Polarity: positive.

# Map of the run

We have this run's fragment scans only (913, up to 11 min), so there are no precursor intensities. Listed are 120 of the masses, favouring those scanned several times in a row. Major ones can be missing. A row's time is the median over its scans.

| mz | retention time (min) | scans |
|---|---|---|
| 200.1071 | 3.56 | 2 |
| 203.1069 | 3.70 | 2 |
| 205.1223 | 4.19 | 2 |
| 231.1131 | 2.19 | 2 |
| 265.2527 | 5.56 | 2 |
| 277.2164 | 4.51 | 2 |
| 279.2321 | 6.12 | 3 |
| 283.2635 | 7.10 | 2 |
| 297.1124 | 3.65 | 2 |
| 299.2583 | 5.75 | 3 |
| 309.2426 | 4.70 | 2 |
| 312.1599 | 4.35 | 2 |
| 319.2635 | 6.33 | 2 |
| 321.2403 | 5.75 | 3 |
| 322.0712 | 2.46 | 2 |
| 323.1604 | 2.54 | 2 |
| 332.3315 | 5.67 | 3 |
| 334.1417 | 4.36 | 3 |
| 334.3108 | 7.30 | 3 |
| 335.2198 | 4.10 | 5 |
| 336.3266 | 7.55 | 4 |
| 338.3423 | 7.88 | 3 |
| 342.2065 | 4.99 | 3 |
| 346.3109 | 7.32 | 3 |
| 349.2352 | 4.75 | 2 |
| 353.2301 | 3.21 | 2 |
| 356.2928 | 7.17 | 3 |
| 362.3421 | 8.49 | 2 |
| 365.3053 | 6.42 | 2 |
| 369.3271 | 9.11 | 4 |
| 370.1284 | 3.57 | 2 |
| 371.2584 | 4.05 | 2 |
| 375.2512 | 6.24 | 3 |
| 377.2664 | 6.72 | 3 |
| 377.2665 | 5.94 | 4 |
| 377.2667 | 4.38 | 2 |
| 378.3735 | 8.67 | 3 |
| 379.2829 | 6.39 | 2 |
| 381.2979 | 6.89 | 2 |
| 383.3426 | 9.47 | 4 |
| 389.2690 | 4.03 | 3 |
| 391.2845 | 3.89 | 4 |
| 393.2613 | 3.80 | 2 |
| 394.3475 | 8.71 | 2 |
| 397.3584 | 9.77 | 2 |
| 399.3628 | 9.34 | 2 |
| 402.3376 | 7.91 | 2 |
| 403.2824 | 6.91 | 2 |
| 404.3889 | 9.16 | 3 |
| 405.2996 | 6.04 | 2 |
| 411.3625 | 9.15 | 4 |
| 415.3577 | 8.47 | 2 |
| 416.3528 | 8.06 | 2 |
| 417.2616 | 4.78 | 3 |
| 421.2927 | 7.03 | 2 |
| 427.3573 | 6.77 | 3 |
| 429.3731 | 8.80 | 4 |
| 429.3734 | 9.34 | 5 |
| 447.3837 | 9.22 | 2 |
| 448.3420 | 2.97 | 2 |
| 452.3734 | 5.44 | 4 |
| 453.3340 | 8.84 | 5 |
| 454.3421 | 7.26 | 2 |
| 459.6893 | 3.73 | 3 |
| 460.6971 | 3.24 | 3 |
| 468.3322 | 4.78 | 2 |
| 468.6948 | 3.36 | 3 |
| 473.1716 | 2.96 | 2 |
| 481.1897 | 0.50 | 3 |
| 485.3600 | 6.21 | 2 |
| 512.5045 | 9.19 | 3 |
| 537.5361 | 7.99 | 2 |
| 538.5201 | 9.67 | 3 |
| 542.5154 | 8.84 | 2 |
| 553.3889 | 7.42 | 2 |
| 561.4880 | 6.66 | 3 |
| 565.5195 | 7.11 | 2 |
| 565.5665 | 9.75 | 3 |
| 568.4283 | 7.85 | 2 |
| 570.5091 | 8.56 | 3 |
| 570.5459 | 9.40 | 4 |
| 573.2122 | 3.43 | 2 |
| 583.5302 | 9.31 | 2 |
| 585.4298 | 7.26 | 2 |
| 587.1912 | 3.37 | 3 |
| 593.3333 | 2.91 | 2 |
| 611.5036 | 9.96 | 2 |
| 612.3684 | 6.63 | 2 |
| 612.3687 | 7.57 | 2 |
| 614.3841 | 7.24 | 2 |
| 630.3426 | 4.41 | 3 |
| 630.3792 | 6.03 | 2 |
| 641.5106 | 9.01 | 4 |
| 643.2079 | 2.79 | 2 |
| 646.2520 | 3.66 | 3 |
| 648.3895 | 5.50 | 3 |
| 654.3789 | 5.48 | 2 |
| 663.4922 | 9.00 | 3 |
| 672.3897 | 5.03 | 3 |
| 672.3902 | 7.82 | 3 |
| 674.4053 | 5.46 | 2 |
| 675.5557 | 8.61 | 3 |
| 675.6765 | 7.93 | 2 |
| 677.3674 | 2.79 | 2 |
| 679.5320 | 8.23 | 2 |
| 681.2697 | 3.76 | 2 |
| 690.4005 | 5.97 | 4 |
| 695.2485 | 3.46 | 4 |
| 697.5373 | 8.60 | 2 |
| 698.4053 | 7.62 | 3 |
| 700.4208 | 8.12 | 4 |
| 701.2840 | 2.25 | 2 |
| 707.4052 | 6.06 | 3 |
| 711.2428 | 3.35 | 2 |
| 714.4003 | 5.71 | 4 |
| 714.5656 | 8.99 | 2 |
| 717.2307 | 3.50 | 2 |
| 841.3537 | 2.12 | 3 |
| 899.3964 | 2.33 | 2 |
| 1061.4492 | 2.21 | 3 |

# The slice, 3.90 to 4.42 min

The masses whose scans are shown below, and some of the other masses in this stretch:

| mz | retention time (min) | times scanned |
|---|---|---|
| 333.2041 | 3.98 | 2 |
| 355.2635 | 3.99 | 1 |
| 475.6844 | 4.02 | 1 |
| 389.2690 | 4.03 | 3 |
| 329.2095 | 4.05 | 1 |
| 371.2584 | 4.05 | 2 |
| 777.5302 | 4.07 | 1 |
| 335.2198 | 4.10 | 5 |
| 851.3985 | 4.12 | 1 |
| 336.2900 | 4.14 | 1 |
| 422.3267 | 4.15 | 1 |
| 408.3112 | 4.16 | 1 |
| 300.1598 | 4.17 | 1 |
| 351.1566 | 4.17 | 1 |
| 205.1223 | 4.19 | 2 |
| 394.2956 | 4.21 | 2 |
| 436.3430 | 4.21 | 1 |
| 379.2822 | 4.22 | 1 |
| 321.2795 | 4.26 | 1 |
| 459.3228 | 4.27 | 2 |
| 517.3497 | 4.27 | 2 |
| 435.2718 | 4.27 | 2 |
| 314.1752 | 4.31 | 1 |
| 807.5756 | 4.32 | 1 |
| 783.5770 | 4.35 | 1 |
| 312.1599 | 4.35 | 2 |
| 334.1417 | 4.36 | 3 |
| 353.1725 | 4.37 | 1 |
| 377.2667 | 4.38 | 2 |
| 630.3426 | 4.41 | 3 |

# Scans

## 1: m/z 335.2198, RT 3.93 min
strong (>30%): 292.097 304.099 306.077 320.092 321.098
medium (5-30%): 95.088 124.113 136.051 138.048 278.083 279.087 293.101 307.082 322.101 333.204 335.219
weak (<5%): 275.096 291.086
Tentative composition C18H32NaO4+. Another ion of the same compound would help confirm this. Much of the strong signal is not assigned to this ion.

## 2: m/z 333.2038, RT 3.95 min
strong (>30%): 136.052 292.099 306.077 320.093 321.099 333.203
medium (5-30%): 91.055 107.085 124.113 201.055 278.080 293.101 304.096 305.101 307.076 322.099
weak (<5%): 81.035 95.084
By mass alone: 124.113 C8H14N+, 107.085 C8H11+.

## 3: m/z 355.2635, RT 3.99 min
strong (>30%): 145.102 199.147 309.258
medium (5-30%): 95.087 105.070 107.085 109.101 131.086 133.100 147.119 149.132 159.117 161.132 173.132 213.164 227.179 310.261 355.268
Ion formula C24H35O2+; adduct and structure open. Possibly formed in the source. (p = 1.00).
Fragment ions: 355.268 C24H35O2+ (precursor); 309.258 C23H33+ (CH2O2 lost); 213.164 C16H21+; 173.132 C13H17+; 161.132 C12H17+; 159.117 C12H15+; 149.132 C11H17+; 145.102 C11H13+; 131.086 C10H11+; 109.101 C8H13+; 107.085 C8H11+; 105.070 C8H9+

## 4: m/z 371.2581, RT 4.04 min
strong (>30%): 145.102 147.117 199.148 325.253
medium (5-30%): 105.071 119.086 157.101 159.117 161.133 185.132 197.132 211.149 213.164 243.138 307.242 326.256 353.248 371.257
Ion formula C24H35O3+; adduct and structure open. (p = 1.00).
Fragment ions: 371.257 C24H35O3+ (precursor); 353.248 C24H33O2+ (H2O lost); 325.253 C23H33O+ (CH2O2 lost); 307.242 C23H31+ (CH2O2 + H2O lost); 243.138 C16H19O2+; 213.164 C16H21+; 211.149 C16H19+; 199.148 C15H19+; 197.132 C15H17+; 185.132 C14H17+; 161.133 C12H17+; 159.117 C12H15+; 157.101 C12H13+; 147.117 C11H15+; 145.102 C11H13+; 119.086 C9H11+; 105.071 C8H9+

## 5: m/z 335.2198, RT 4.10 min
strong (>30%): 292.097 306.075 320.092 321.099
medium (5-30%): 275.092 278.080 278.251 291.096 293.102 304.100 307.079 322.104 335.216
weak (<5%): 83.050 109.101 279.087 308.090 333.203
Tentative composition C18H32NaO4+. Another ion of the same compound would help confirm this. Much of the strong signal is not assigned to this ion.

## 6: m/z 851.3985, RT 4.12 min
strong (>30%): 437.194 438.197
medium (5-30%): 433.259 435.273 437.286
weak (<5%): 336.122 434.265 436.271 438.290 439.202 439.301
Tentative composition C48H60NaO12+. (p = 0.79).
Fragment ions: 439.301 C32H39O+; 437.194 C24H30NaO6+; 435.273 C23H40NaO6+; 433.259 C25H37O6+

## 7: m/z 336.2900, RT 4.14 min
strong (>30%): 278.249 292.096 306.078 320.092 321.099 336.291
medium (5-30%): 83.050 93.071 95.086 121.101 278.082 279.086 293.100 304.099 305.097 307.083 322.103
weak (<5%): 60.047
Tentative composition C21H38NO2+. Much of the strong signal is not assigned to this ion.

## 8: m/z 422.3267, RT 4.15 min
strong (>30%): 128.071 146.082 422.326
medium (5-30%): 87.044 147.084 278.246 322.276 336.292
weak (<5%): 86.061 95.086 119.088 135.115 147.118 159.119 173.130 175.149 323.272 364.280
Tentative composition C25H44NO4+. (p = 0.72).
Fragment ions: 422.326 C25H44NO4+ (precursor); 175.149 C13H19+; 147.118 C11H15+; 146.082 C6H12NO3+; 128.071 C6H10NO2+; 95.086 C7H11+; 87.044 C4H7O2+; 86.061 C4H8NO+

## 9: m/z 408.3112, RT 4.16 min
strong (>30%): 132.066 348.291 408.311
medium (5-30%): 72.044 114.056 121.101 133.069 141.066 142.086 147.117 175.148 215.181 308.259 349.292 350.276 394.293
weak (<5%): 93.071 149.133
Ion formula C24H42NO4+; adduct and structure open. (p = 0.99).
Fragment ions: 408.311 C24H42NO4+ (precursor); 348.291 C22H38NO2+ (C2H4O2 lost); 308.259 C19H34NO2+; 215.181 C16H23+; 175.148 C13H19+; 149.133 C11H17+; 147.117 C11H15+; 142.086 C7H12NO2+; 132.066 C5H10NO3+; 121.101 C9H13+; 114.056 C5H8NO2+; 72.044 C3H6NO+

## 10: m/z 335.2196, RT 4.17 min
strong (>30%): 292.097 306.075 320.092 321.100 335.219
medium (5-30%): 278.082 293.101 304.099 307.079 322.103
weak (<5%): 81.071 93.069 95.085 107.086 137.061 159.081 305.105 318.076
Tentative composition C18H32NaO4+. Another ion of the same compound would help confirm this. Much of the strong signal is not assigned to this ion.

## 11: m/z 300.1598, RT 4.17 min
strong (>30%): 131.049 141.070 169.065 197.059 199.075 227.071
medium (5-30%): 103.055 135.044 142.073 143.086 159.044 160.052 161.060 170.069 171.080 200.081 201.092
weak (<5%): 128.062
Ion formula C18H22NO3+; adduct and structure open. (p = 1.00).
Fragment ions: 227.071 C14H11O3+ (C4H11N lost); 201.092 C13H13O2+ (C5H9NO lost); 199.075 C13H11O2+; 197.059 C13H9O2+; 171.080 C12H11O+; 169.065 C12H9O+; 161.060 C10H9O2+; 159.044 C10H7O2+; 143.086 C11H11+; 141.070 C11H9+; 135.044 C8H7O2+; 131.049 C9H7O+; 103.055 C8H7+

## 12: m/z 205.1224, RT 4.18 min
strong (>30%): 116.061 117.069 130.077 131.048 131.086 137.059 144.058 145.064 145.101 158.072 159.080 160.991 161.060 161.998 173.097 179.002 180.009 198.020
Tentative composition C13H17O2+. (p = 0.89).
Fragment ions: 173.097 C12H13O+ (CH4O lost); 161.060 C10H9O2+ (C3H8 lost); 159.080 C11H11O+ (C2H6O lost); 158.072 C11H10O+•; 145.101 C11H13+ (C2H4O2 lost); 145.064 C10H9O+ (C3H8O lost); 144.058 C10H8O+•; 131.086 C10H11+ (C3H6O2 lost); 116.061 C9H8+•

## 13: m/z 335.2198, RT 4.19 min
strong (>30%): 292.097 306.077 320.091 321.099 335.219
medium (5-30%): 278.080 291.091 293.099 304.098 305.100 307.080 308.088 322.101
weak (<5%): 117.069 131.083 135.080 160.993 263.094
Tentative composition C18H32NaO4+. Another ion of the same compound would help confirm this. Much of the strong signal is not assigned to this ion.

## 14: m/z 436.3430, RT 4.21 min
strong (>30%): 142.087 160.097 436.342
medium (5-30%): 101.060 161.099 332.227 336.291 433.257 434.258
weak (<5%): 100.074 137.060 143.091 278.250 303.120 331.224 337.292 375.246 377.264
Ion formula C26H46NO4+; adduct and structure open. (p = 0.99).
Fragment ions: 436.342 C26H46NO4+ (precursor); 336.291 C21H38NO2+; 160.097 C7H14NO3+; 142.087 C7H12NO2+; 137.060 C8H9O2+; 101.060 C5H9O2+

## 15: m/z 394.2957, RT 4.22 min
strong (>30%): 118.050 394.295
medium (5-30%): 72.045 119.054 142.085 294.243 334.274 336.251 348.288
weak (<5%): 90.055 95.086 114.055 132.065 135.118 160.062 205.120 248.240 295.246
Tentative composition C23H40NO4+. This scan alone may not settle the call. (p = 0.76).
Fragment ions: 394.295 C23H40NO4+ (precursor); 334.274 C21H36NO2+ (C2H4O2 lost); 294.243 C18H32NO2+; 118.050 C4H8NO3+; 72.045 C3H6NO+

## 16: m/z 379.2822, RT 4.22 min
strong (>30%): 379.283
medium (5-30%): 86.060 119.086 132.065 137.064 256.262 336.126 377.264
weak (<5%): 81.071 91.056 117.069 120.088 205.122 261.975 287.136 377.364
By mass alone: 132.065 C5H10NO3+, 119.086 C9H11+, 86.060 C4H8NO+.

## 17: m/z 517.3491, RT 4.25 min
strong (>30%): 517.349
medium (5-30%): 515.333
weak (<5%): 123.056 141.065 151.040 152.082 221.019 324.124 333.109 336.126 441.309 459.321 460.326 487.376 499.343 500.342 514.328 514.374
By mass alone: 152.082 C7H10N3O+.

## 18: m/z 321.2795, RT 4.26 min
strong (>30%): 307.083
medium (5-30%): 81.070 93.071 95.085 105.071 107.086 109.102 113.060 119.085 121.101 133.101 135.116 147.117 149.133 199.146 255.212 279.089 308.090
Ion formula C21H37O2+; adduct and structure open. (p = 0.99).
Fragment ions: 149.133 C11H17+; 147.117 C11H15+; 135.116 C10H15+; 133.101 C10H13+; 121.101 C9H13+; 113.060 C6H9O2+; 109.102 C8H13+; 107.086 C8H11+; 105.071 C8H9+; 95.085 C7H11+; 81.070 C6H9+
Possible structures for C21H36O2 [M+H]+ (probability): 0.19 pregnanediol, CC(O)C1CCC2C3CCC4CC(O)CCC4(C)C3CCC12C; 0.04 bolasterone m, CC1CC2CC(O)CCC2(C)C2CCC3(C)C(CCC3(C)O)C12; 0.03 CC1CC2C(CCC3(C)C2CCC3(C)O)C2(C)CCC(O)CC12; 0.74 something else

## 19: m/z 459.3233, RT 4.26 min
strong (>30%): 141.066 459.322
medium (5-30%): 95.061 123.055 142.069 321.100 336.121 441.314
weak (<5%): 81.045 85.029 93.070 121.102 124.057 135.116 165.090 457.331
Tentative composition C27H43N2O4+. This scan alone may not settle the call. (p = 0.79).
Fragment ions: 459.322 C27H43N2O4+ (precursor); 141.066 C6H9N2O2+; 123.055 C6H7N2O+; 95.061 C5H7N2+

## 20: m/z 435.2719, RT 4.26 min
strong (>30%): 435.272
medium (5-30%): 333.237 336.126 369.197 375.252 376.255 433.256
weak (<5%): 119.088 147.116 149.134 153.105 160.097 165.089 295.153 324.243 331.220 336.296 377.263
Tentative composition C23H40NaO6+.

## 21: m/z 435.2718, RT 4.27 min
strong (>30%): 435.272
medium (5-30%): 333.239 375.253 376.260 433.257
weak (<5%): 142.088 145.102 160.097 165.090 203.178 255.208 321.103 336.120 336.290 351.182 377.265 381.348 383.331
Tentative composition C23H40NaO6+.

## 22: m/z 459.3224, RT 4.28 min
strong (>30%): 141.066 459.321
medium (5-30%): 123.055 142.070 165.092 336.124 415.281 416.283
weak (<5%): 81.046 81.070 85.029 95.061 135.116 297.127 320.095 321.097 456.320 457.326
Likely formula C27H42N2O4 ([M+H]+, ion C27H43N2O4+). This scan alone may not settle the call. (p = 0.78).
Fragment ions: 459.321 C27H43N2O4+ (precursor); 165.092 C10H13O2+; 141.066 C6H9N2O2+; 123.055 C6H7N2O+; 95.061 C5H7N2+; 85.029 C4H5O2+

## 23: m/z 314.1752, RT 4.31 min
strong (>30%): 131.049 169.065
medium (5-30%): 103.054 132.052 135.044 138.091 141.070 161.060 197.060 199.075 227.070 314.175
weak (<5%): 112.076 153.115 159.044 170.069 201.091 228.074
Ion formula C19H24NO3+; adduct and structure open. (p = 1.00). Likely class: Benzodioxoles.
Fragment ions: 314.175 C19H24NO3+ (precursor); 227.070 C14H11O3+ (C5H13N lost); 199.075 C13H11O2+; 197.060 C13H9O2+; 169.065 C12H9O+; 161.060 C10H9O2+; 141.070 C11H9+; 138.091 C8H12NO+; 135.044 C8H7O2+; 131.049 C9H7O+; 112.076 C6H10NO+; 103.054 C8H7+

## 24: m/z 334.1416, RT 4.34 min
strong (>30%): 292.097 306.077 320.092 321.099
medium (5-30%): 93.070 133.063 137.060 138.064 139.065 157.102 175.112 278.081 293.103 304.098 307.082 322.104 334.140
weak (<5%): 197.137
Ion formula C19H21NNaO3+; adduct and structure open. Another ion of the same compound would help confirm this. Much of the strong signal is not assigned to this ion.

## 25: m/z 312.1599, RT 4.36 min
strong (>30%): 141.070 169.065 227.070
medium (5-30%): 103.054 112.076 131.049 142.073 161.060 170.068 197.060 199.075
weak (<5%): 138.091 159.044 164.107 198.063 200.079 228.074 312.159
Ion formula C19H22NO3+; adduct and structure open. (p = 1.00).
Fragment ions: 312.159 C19H22NO3+ (precursor); 227.070 C14H11O3+ (C5H11N lost); 199.075 C13H11O2+; 197.060 C13H9O2+; 169.065 C12H9O+; 161.060 C10H9O2+; 141.070 C11H9+; 131.049 C9H7O+; 112.076 C6H10NO+; 103.054 C8H7+

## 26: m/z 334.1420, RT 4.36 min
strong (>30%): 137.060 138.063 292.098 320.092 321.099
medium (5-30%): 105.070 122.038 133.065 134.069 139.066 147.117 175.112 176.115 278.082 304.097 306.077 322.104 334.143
Ion formula C19H21NNaO3+; adduct and structure open. Another ion of the same compound would help confirm this. Much of the strong signal is not assigned to this ion.

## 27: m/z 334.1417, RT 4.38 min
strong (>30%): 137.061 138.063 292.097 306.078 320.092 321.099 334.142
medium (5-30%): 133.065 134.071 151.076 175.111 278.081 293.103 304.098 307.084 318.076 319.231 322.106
Ion formula C19H21NNaO3+; adduct and structure open. Another ion of the same compound would help confirm this. Much of the strong signal is not assigned to this ion.

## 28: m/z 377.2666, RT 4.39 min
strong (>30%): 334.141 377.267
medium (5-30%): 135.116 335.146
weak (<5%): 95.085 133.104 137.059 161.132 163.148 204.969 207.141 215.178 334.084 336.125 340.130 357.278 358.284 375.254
By mass alone: 163.148 C12H19+, 161.132 C12H17+.

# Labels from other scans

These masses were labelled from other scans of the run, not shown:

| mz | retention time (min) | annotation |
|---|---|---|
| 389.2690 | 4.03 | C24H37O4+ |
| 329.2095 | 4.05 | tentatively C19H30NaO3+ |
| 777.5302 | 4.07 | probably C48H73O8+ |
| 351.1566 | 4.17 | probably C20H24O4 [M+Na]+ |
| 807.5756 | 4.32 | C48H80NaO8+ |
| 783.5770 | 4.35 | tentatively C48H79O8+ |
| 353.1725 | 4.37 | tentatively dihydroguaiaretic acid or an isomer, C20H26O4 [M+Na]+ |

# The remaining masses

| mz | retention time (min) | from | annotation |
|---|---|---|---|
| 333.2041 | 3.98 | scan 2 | no label |
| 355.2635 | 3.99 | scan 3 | C24H35O2+ |
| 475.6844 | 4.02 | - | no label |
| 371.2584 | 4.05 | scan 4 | C24H35O3+ |
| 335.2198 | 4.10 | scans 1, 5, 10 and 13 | tentatively C18H32NaO4+ (the spectrum may be mixed) |
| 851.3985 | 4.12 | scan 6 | tentatively C48H60NaO12+ |
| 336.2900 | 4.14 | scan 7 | tentatively C21H38NO2+ (the spectrum may be mixed) |
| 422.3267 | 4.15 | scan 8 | tentatively C25H44NO4+ |
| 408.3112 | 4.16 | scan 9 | C24H42NO4+ |
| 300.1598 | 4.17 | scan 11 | C18H22NO3+ |
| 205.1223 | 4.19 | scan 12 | tentatively C13H17O2+ |
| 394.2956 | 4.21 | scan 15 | tentatively C23H40NO4+ |
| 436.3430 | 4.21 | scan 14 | C26H46NO4+ |
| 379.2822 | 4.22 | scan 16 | no label |
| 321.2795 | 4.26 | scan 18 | C21H37O2+ |
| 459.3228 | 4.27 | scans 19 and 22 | probably C27H42N2O4 [M+H]+ |
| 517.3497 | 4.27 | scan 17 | no label |
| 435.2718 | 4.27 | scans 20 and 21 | tentatively C23H40NaO6+ |
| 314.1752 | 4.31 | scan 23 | C19H24NO3+ |
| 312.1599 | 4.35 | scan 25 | C19H22NO3+ |
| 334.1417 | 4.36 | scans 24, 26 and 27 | probably C19H21NNaO3+ (the spectrum may be mixed) |
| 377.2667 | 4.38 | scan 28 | no label |
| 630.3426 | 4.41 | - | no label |